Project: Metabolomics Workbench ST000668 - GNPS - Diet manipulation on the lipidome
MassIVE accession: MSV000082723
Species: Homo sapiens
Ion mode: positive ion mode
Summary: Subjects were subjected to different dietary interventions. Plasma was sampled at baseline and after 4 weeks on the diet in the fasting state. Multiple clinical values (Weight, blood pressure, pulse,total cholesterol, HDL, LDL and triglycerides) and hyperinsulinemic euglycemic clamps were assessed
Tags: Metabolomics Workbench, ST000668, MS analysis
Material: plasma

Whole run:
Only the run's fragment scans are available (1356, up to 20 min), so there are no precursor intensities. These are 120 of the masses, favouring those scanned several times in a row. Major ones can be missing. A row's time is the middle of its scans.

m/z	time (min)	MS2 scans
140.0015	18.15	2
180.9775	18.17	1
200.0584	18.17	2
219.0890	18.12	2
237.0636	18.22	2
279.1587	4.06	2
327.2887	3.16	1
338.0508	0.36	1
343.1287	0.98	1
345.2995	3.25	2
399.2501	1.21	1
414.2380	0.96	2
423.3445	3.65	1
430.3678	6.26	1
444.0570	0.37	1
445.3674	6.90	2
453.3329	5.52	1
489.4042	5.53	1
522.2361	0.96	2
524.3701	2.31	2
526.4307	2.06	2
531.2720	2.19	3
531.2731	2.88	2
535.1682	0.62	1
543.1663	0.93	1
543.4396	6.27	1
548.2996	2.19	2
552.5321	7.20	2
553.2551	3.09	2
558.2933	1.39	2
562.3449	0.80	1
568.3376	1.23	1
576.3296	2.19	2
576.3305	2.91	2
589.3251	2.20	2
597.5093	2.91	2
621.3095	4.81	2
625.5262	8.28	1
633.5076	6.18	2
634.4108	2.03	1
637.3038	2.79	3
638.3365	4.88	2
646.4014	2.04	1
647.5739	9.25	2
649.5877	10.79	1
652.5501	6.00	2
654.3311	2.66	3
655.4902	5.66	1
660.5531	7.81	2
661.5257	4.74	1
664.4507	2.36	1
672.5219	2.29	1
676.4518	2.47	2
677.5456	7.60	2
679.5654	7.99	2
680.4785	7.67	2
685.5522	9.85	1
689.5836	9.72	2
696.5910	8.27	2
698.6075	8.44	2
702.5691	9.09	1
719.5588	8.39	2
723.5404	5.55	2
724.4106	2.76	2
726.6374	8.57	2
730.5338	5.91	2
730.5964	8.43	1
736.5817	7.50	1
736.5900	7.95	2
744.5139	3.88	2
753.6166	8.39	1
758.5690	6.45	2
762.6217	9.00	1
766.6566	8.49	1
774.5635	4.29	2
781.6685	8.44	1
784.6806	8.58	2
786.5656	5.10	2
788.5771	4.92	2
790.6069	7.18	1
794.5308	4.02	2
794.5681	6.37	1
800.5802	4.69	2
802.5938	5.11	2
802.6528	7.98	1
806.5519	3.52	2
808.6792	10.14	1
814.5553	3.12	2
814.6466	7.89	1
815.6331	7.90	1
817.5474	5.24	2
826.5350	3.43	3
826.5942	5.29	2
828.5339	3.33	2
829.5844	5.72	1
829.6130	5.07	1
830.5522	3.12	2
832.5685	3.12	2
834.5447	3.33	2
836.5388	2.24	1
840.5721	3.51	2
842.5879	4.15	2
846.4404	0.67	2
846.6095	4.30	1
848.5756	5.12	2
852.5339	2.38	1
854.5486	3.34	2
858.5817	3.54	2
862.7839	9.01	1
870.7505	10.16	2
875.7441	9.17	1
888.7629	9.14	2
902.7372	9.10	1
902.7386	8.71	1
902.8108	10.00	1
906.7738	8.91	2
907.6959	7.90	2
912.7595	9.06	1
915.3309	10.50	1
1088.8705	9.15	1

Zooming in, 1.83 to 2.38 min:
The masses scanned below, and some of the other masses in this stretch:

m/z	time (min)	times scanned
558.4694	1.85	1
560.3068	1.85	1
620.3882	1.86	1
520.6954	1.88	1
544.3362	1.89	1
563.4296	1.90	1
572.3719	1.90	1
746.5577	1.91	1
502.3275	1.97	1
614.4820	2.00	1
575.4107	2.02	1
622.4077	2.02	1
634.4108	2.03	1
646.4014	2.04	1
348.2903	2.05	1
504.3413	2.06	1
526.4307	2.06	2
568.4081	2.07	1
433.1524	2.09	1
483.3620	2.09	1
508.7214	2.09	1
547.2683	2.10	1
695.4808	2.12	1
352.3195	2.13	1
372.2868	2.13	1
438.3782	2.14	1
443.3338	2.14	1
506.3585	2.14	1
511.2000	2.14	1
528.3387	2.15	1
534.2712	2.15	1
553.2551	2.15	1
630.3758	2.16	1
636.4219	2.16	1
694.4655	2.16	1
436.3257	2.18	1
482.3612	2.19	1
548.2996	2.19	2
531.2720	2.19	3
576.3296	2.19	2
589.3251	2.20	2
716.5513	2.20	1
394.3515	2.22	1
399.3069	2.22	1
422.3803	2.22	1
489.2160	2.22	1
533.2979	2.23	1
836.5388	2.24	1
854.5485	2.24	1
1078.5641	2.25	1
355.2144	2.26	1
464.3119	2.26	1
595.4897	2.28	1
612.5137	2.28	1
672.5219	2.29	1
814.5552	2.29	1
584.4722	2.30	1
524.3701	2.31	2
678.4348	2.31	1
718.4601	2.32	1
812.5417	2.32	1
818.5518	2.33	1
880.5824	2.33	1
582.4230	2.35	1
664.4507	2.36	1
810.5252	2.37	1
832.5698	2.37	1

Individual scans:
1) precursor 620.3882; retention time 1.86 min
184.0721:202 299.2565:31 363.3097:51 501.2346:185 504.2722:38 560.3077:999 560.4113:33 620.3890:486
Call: Ion formula probably C31H59NO9P+. This scan alone may not settle the call. Estimated probability 0.57.
Peaks:
- m/z 363.3097 C20H43O5+
- m/z 560.3077 C28H49O9P+•
- m/z 620.3890 C31H59NO9P+ (precursor)

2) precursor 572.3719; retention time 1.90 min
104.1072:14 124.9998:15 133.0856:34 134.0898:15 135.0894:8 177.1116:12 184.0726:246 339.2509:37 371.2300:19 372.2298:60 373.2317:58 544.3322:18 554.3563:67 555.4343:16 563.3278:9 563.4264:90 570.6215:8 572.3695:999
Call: lysophosphatidylcholine; LPC 22:4; C30H54NO7P; [M+H]+.
Peaks:
- m/z 104.1072 C5H14NO+
- m/z 124.9998 C2H6O4P+
- m/z 339.2509 C20H35O4+
- m/z 372.2298 C19H35NO4P+
- m/z 572.3695 C30H55NO7P+ (precursor)

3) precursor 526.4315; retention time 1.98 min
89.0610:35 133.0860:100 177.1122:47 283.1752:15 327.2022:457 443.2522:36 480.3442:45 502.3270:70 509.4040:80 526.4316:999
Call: C27H60NO8+; most likely C27H56O8 as [M+NH4]+. No structure assigned. Estimated probability 0.90.
Peaks:
- m/z 327.2022 C14H31O8+
- m/z 509.4040 C27H57O8+
- m/z 526.4316 C27H60NO8+ (precursor)

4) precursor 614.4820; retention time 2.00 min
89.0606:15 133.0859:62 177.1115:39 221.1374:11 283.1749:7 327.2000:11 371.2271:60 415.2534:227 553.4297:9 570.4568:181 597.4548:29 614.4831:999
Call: Tentatively CCCCCCCCCCCCCOCCOCCOCCOCCOCCOCCOCCOCCOCCO or a related isomer (C31H64O10, [M+NH4]+). Estimated probability 0.54.
Peaks:
- m/z 133.0859 C6H13O3+
- m/z 177.1115 C8H17O4+
- m/z 221.1374 C10H21O5+
- m/z 327.2000 C14H31O8+
- m/z 371.2271 C16H35O9+
- m/z 415.2534 C18H39O10+
- m/z 597.4548 C31H65O10+
- m/z 614.4831 C31H68NO10+ (precursor)

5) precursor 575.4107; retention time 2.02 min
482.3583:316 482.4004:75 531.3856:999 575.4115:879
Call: Ion formula probably C29H60NaO9+. This ion alone may not settle the call. Estimated probability 0.69.

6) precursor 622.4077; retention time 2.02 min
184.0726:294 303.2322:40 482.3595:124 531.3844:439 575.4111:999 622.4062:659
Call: Ranked ion formulas (unconfirmed): C38H56NO6+ 0.40. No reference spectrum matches.

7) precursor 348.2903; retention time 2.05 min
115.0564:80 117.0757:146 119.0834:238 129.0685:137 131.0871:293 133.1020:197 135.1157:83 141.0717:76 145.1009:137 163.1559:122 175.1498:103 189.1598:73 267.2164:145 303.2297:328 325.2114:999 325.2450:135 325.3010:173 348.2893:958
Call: Ion formula probably C22H38NO2+. This scan alone may not settle the call. Some main peaks are unassigned, so the spectrum may be mixed.

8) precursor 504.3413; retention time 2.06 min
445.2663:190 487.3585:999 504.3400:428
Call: Ion formula probably C24H52NNaO6P+. Some main peaks are unassigned, so the spectrum may be mixed.

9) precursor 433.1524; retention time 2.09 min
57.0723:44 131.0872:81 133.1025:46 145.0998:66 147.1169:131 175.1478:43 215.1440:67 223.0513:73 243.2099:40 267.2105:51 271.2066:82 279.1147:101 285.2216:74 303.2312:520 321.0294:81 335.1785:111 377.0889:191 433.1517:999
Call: Losses from the precursor: C4H8 to 377.0889. Small ions: 147.1169 C11H15+. Formula: undetermined. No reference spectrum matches.

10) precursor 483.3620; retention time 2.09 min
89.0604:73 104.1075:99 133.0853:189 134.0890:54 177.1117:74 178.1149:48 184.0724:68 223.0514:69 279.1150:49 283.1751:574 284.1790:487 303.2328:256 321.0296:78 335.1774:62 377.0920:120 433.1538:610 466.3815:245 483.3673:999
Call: Small ions: 104.1075 C5H14NO+, 89.0604 C4H9O2+. Formula: undetermined. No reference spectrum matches.

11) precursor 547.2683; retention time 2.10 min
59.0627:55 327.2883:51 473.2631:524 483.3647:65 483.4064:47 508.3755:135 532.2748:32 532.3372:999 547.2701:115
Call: Ion formula probably C25H45N2O7P2+. This ion alone may not settle the call. Some main peaks are unassigned, so the spectrum may be mixed.

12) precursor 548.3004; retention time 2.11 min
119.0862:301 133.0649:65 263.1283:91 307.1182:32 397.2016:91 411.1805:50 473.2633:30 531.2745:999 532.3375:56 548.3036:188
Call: C33H42NO6+; most likely C33H38O6 as [M+NH4]+. No structure assigned. Estimated probability 0.90.
Peaks:
- m/z 119.0862 C9H11+
- m/z 133.0649 C9H9O+
- m/z 263.1283 C15H19O4+
- m/z 397.2016 C24H29O5+
- m/z 411.1805 C24H27O6+
- m/z 531.2745 C33H39O6+
- m/z 548.3036 C33H42NO6+ (precursor)

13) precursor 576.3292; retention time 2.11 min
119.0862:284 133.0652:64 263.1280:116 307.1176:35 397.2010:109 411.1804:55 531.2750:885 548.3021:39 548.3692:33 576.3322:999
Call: Small ions: 119.0862 C9H11+. Ranked ion formulas (unconfirmed): C35H46NO6+ 0.24. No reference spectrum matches.

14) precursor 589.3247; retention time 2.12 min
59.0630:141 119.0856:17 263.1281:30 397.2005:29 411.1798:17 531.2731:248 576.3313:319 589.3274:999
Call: Ion formula probably C35H45N2O6+. This ion alone may not settle the call.

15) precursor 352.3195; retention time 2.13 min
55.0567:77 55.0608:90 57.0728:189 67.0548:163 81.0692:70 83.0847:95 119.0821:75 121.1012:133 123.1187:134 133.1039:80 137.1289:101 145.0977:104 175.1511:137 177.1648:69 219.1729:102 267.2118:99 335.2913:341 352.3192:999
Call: Ion formula C22H42NO2+; adduct and structure open.

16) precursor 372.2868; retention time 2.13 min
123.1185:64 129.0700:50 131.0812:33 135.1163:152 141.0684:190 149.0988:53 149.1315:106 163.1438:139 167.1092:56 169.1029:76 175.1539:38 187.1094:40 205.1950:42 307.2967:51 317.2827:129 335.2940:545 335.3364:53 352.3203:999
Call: Small ions: 163.1438 C7H19N2O2+, 149.1315 C11H17+, 135.1163 C10H15+. Formula: undetermined. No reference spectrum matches.

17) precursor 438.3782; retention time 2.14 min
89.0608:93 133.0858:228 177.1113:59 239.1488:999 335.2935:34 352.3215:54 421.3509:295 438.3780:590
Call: C23H52NO6+; most likely C23H48O6 as [M+NH4]+. No structure assigned. Estimated probability 0.98.
Possible structures for C23H48O6 [M+NH4]+ (probability):
- 2-[2-[2-[2-(2-tridecoxyethoxy)ethoxy]ethoxy]ethoxy]ethanol, CCCCCCCCCCCCCOCCOCCOCCOCCOCCO, p=0.20
- CCCCCCCCCCCC(C)OCCOCCOCCOCCOCCO (in silico), p=0.08
- CC(C)CC(C)CCCC(C)CCOCCOCCOCCOCCOCCO, p=0.03
- not listed, p=0.69
Peaks:
- m/z 239.1488 C10H23O6+
- m/z 352.3215 C22H42NO2+
- m/z 421.3509 C23H49O6+
- m/z 438.3780 C23H52NO6+ (precursor)

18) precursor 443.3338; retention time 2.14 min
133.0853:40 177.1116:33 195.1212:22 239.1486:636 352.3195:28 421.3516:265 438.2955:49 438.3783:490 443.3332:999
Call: Comes out with scan 17, and together they fit one molecule, C23H48O6, as [M+NH4]+ there and [M+Na]+ here. The ion is then C23H48NaO6+.

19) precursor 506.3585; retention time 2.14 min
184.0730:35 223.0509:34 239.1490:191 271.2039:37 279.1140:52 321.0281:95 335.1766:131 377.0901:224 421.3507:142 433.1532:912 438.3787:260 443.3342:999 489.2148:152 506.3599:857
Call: Ion formula C26H53NO6P+; adduct and structure open.

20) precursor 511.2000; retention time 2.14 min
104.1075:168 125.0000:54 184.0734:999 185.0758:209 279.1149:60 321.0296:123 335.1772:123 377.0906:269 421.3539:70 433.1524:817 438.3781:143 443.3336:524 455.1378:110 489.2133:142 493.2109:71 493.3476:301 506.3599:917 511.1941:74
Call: Losses from the precursor: C4H8 to 455.1378, C6H6 to 433.1524. Small ions: 104.1075 C5H14NO+. Formula: undetermined. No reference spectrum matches.

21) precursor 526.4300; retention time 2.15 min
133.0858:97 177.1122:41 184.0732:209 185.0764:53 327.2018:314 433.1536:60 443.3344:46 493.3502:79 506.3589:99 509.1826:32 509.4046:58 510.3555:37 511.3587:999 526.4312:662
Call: C27H60NO8+; most likely C27H56O8 as [M+NH4]+. No structure assigned.

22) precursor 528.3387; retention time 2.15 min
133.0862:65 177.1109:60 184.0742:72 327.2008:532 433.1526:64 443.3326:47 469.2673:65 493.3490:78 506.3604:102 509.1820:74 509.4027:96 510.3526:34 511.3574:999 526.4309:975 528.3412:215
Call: Ion formula probably C26H52NNaO6P+. This ion alone may not settle the call. Some main peaks are unassigned, so the spectrum may be mixed.

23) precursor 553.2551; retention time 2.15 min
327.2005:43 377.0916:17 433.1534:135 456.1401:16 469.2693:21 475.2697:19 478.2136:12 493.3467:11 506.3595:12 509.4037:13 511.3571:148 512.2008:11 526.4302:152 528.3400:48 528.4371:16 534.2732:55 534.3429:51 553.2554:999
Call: Comes out with scan 12, and the two masses fit one molecule, C33H38O6, as [M+NH4]+ there and [M+Na]+ here. The ion is then C33H38NaO6+.

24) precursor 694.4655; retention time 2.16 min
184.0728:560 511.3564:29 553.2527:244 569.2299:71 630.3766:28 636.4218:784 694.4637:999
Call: Ion formula probably C35H69NO10P+. Estimated probability 0.57.
Possible structures for C35H69NO10P [M]+ (probability):
- CCCCCCCCCCCC(=O)OC1C(COP(=O)(O)OCC[N+](C)(C)C)OC(OC)C1OC(=O)CCCCCCCCCCC, p=0.20
- not listed, p=0.80
Peaks:
- m/z 636.4218 C32H63NO9P+
- m/z 694.4637 C35H69NO10P+ (precursor)

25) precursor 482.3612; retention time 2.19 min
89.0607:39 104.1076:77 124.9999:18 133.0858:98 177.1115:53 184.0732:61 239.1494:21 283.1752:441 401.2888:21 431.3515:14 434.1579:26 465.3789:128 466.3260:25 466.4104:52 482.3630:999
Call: Ion formula probably C24H53NO6P+.

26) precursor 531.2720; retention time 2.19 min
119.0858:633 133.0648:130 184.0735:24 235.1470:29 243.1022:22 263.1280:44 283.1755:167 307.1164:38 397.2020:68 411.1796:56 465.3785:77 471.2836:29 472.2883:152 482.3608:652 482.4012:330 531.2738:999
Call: Appears at about the same time as scan 12, and the two masses fit one molecule, C33H38O6, as [M+NH4]+ there and [M+H]+ here. That would make the ion C33H39O6+.

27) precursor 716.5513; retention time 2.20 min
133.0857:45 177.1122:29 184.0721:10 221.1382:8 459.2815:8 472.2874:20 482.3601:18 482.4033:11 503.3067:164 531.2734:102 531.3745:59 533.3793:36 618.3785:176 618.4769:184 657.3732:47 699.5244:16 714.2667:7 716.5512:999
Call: Ion formula probably C36H78NO12+.

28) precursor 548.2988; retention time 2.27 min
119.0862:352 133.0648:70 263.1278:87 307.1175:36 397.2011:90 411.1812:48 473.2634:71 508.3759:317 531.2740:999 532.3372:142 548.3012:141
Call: C33H42NO6+; most likely C33H38O6 as [M+NH4]+. No structure assigned. Estimated probability 0.88.
Peaks:
- m/z 119.0862 C9H11+
- m/z 133.0648 C9H9O+
- m/z 263.1278 C15H19O4+
- m/z 397.2011 C24H29O5+
- m/z 411.1812 C24H27O6+
- m/z 531.2740 C33H39O6+
- m/z 548.3012 C33H42NO6+ (precursor)

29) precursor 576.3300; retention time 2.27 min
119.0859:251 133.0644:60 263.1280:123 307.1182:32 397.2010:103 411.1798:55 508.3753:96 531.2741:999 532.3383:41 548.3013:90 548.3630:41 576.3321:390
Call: Losses from the precursor: C2H7N to 531.2741. Ranked ion formulas (unconfirmed): C35H46NO6+ 0.52. If C35H46NO6+: assigned ions: 548.3013 C33H42NO6+, 532.3383 C34H46NO4+, 531.2741 C33H39O6+, 411.1798 C24H27O6+, 397.2010 C24H29O5+, 263.1280 C15H19O4+, 133.0644 C9H9O+, 119.0859 C9H11+. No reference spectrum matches.

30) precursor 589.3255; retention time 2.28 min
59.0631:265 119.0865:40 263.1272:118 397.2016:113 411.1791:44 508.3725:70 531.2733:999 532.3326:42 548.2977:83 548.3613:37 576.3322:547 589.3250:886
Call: Ion formula probably C35H45N2O6+. This ion alone may not settle the call. Estimated probability 0.88.
Peaks:
- m/z 263.1272 C15H19O4+
- m/z 397.2016 C24H29O5+
- m/z 411.1791 C24H27O6+
- m/z 531.2733 C33H39O6+
- m/z 548.2977 C33H42NO6+
- m/z 589.3250 C35H45N2O6+ (precursor)

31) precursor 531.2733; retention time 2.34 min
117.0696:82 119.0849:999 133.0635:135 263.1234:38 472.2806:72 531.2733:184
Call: This mass peaks at the same time as that of scan 12, and the two masses fit one molecule, C33H38O6, as [M+NH4]+ there and [M+H]+ here. Going by this scan only: Small ions: 119.0849 C9H11+, 117.0696 C9H9+. Formula: undetermined. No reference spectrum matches.

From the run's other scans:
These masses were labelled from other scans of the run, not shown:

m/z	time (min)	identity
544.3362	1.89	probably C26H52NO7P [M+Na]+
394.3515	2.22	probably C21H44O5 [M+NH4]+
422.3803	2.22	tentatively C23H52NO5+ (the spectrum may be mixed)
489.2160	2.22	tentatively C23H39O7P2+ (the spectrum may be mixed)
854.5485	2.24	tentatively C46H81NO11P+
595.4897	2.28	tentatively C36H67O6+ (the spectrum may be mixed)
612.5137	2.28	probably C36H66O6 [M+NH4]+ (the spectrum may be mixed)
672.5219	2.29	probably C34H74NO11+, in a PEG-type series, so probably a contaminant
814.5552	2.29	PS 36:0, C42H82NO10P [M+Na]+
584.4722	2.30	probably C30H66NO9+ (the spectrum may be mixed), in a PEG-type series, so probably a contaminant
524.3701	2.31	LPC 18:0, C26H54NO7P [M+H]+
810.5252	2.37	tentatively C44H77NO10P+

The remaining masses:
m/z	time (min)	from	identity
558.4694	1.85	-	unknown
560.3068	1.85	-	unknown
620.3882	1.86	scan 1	tentatively C31H59NO9P+
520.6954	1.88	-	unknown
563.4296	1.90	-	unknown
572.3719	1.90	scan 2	LPC 22:4, C30H54NO7P [M+H]+
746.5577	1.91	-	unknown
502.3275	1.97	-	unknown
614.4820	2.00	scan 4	tentatively CCCCCCCCCCCCCOCCOCCOCCOCCOCCOCCOCCOCCOCCO or an isomer, C31H64O10 [M+NH4]+, usually a lab contaminant
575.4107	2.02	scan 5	tentatively C29H60NaO9+
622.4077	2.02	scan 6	unknown
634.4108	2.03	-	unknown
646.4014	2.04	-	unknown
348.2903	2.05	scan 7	tentatively C22H38NO2+ (the spectrum may be mixed)
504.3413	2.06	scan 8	tentatively C24H52NNaO6P+ (the spectrum may be mixed)
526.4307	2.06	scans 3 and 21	probably C27H56O8 [M+NH4]+
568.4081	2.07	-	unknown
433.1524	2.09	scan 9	unknown
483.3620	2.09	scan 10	unknown
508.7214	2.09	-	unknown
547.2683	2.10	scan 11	tentatively C25H45N2O7P2+ (the spectrum may be mixed)
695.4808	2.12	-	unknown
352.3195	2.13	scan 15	probably C22H42NO2+
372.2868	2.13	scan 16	unknown
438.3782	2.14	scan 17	probably C23H48O6 [M+NH4]+
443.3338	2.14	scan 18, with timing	probably [M+Na]+ of the molecule that gives 438.3782 (C23H48O6)
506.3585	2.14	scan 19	probably C26H53NO6P+
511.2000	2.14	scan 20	unknown
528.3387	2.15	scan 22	tentatively C26H52NNaO6P+ (the spectrum may be mixed)
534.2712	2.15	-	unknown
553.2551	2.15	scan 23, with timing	probably [M+Na]+ of the molecule that gives 548.2996 (C33H38O6)
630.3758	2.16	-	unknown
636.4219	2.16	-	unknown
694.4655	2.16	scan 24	tentatively C35H69NO10P+
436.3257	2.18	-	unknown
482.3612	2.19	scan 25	tentatively C24H53NO6P+
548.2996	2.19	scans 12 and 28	probably C33H38O6 [M+NH4]+
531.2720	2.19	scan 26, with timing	probably [M+H]+ of the molecule that gives 548.2996 (C33H38O6)
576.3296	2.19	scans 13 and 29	unknown
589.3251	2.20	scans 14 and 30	tentatively C35H45N2O6+
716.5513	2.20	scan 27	tentatively C36H78NO12+
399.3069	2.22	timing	probably [M+Na]+ of the molecule that gives 394.3515 (C21H44O5)
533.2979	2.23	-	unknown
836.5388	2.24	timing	probably [M+2Na-H]+ of the molecule that gives 814.5552 (PS 36:0)
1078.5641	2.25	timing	probably [2M+NH4]+ of the molecule that gives 548.2996 (C33H38O6)
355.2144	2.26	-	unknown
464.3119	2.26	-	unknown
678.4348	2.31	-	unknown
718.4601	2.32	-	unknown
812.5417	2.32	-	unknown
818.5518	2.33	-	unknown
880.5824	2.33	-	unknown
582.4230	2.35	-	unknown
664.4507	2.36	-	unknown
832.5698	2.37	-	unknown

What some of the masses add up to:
- At 2.14 min, 2 masses probably come from one molecule, C23H48O6: 438.3782 [M+NH4]+ and 443.3338 [M+Na]+.
- At 2.19 min, 4 masses probably come from one molecule, C33H38O6: 548.2996 [M+NH4]+, 531.2720 [M+H]+, 553.2551 [M+Na]+ and 1078.5641 [2M+NH4]+.
- At 2.22 min, 2 masses probably come from one molecule, C21H44O5: 394.3515 [M+NH4]+ and 399.3069 [M+Na]+.
- At 2.29 min, 2 masses probably come from one molecule, PS 36:0 (C42H82NO10P): 814.5552 [M+Na]+ and 836.5388 [M+2Na-H]+.